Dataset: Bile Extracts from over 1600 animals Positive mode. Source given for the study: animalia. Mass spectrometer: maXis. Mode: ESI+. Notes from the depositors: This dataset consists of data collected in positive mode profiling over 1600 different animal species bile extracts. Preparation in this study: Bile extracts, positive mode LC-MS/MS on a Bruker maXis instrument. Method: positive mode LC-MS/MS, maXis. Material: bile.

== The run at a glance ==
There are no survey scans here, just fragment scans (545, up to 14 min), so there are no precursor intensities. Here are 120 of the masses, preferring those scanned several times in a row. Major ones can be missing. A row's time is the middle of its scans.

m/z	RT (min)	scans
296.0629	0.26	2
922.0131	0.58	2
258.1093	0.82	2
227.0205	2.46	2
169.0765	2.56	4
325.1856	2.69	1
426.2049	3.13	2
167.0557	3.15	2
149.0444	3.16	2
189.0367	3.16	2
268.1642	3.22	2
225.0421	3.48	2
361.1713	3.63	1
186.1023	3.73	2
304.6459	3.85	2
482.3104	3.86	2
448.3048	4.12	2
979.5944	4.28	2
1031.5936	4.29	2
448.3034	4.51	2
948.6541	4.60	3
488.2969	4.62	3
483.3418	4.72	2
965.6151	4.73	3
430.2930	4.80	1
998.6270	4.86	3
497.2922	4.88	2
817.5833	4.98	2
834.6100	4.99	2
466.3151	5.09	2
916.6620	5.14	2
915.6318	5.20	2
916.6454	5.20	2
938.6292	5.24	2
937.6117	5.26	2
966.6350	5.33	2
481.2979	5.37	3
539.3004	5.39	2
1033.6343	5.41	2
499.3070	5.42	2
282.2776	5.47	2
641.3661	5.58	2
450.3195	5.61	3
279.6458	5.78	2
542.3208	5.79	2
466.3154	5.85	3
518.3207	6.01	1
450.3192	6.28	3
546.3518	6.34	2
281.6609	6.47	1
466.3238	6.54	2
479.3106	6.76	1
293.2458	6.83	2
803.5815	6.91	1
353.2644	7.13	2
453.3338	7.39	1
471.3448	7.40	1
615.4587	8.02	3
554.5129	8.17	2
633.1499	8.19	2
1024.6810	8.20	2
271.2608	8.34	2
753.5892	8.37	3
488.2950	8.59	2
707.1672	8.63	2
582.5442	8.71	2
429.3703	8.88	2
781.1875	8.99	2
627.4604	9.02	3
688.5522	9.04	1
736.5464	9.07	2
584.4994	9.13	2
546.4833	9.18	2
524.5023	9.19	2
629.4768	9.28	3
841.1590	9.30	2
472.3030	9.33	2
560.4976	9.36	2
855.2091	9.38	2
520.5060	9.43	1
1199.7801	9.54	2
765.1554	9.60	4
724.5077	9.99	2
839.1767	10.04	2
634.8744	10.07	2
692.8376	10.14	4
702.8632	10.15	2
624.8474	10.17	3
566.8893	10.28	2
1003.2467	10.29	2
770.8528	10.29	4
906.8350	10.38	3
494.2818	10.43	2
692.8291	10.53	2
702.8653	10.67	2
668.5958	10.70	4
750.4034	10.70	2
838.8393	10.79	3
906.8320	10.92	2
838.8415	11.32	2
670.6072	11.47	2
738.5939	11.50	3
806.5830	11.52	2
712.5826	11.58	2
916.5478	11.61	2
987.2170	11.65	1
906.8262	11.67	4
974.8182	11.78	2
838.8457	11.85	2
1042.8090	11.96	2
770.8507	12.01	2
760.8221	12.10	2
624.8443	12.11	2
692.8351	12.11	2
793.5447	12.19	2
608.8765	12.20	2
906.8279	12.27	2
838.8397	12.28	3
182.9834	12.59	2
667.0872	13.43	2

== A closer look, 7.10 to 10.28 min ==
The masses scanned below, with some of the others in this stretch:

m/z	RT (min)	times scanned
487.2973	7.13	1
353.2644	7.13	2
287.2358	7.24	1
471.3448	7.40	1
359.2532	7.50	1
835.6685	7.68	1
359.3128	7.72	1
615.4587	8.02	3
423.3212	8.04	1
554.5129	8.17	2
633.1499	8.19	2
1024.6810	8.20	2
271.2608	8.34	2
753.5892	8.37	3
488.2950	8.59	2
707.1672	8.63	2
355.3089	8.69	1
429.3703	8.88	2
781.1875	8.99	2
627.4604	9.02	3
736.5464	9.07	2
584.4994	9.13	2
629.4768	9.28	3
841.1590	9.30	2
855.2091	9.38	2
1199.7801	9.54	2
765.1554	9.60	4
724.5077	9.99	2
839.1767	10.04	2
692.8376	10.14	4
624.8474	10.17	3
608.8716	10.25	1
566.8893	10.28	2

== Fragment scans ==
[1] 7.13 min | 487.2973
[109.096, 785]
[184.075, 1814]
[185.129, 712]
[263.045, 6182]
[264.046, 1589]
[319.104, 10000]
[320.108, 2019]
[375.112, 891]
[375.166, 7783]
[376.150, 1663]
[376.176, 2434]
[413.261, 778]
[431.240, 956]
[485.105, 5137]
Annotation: Tentative composition C29H44O4P+. A better scan would help confirm this. Some main peaks are unassigned, so the spectrum may be mixed.

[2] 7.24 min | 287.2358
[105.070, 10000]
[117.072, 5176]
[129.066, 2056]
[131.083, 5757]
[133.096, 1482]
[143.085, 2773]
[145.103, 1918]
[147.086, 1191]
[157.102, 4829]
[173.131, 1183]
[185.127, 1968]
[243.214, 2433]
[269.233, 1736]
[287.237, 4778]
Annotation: Tentative composition C20H31O+. A better scan would help confirm this. Some main peaks are unassigned, so the spectrum may be mixed.

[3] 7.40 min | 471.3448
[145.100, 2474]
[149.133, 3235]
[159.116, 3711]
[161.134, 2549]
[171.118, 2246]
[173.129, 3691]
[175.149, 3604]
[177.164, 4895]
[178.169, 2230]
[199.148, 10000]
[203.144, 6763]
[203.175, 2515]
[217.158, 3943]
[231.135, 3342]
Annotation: C30H47O4+; most likely C30H46O4 as [M+H]+. No structure assigned. (p = 0.75).
Annotated peaks:
  145.100 C11H13+
  149.133 C11H17+
  159.116 C12H15+
  161.134 C12H17+
  171.118 C13H15+
  175.149 C13H19+
  177.164 C13H21+
  199.148 C15H19+
  203.144 C14H19O+
  217.158 C15H21O+

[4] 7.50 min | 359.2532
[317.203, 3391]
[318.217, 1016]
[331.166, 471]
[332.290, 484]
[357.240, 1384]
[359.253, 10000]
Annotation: Tentative composition C21H36NaO3+. A better scan would help confirm this.

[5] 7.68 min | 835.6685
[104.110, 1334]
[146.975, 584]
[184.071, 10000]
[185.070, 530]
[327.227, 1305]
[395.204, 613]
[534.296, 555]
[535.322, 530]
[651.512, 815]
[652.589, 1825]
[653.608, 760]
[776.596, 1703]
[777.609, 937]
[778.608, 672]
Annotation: Tentative composition C49H92N2O6P+. Some main peaks are unassigned, so the spectrum may be mixed.

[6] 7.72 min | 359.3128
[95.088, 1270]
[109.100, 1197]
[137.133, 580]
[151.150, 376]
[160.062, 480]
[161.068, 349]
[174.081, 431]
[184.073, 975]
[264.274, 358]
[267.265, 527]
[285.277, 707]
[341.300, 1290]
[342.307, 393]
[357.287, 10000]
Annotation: Ion formula C21H43O4+; adduct and structure open. Some main peaks are unassigned, so the spectrum may be mixed.

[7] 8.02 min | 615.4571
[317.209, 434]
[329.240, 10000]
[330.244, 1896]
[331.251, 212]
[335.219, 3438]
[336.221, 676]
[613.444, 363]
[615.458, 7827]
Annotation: Tentative composition C36H64NaO6+. A better scan would help confirm this. Some main peaks are unassigned, so the spectrum may be mixed.

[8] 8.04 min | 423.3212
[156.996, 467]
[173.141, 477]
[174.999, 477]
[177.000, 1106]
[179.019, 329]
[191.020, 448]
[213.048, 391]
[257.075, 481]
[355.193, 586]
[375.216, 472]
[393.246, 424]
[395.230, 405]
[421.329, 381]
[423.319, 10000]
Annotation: Ion formula C27H44NaO2+; adduct and structure open. This ion alone may not settle the call.

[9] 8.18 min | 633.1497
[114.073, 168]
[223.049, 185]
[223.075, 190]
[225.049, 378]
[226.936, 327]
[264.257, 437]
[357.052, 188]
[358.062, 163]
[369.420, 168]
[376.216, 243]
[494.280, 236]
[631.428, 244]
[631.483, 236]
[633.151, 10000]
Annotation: Likely siloxane background ion. A better scan would help confirm this. (p = 0.93)

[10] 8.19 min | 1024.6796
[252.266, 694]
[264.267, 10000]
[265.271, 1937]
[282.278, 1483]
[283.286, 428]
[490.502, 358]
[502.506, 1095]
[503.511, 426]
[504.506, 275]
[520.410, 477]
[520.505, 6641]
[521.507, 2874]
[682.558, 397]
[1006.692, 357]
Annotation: C52H98NO18+; most likely C52H97NO18 as [M+H]+. No structure assigned. (p = 0.98). Likely class: Sphingolipids.
Possible structures for C52H97NO18 [M+H]+ (probability):
  CCCCCCCCCCCCCC=CC(O)C(COC1OC(CO)C(OC2OC(CO)C(OC3OC(CO)C(O)C(O)C3O)C(O)C2O)C(O)C1O)NC(=O)CCCCCCCCCCCCCCC, p=0.20
  iGb3Cer d18:1/16:0, CCCCCCCCCCCCCC=CC(O)C(COC1OC(CO)C(OC2OC(CO)C(O)C(OC3OC(CO)C(O)C(O)C3O)C2O)C(O)C1O)NC(=O)CCCCCCCCCCCCCCC, p=0.10
  CCCCCCCCCCCCCC=CC(O)C(COC1OC(COC2OC(COC3OC(CO)C(O)C(O)C3O)C(O)C(O)C2O)C(O)C(O)C1O)NC(=O)CCCCCCCCCCCCCCC, p=0.06
  other, p=0.64
Annotated peaks:
  264.267 C18H34N+
  282.278 C18H36NO+

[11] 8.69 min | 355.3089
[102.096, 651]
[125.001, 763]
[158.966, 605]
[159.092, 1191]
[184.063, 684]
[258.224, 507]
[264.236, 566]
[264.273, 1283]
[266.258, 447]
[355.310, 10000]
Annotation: Tentative composition C22H40N2Na+. This ion alone may not settle the call.

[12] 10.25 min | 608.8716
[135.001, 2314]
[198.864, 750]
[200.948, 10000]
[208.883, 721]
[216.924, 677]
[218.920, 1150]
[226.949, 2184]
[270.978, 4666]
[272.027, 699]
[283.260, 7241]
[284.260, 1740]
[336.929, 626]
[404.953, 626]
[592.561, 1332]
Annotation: Likely inorganic or metal-containing ion. (p = 0.80)

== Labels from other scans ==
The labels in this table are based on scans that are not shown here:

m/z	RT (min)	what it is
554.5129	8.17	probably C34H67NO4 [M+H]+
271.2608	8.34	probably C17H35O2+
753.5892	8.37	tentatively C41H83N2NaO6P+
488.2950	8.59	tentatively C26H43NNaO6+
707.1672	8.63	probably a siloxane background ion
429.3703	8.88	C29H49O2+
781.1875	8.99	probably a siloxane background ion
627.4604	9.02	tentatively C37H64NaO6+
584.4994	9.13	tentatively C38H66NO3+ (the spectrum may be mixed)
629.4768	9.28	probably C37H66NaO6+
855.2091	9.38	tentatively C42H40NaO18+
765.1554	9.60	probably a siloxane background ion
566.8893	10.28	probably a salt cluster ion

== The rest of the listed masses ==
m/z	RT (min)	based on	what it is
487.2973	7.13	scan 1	tentatively C29H44O4P+ (the spectrum may be mixed)
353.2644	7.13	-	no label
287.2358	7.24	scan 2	tentatively C20H31O+ (the spectrum may be mixed)
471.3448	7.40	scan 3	probably C30H46O4 [M+H]+
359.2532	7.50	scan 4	tentatively C21H36NaO3+
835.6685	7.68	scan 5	tentatively C49H92N2O6P+ (the spectrum may be mixed)
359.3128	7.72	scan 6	probably C21H43O4+ (the spectrum may be mixed)
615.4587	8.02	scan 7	tentatively C36H64NaO6+ (the spectrum may be mixed)
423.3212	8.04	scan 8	probably C27H44NaO2+
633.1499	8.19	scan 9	probably a siloxane background ion
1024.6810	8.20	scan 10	probably C52H97NO18 [M+H]+
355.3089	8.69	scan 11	tentatively C22H40N2Na+
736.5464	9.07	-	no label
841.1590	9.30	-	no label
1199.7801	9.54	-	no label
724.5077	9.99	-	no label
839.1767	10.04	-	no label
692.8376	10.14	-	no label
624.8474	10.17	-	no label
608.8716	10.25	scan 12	probably an inorganic or metal-containing ion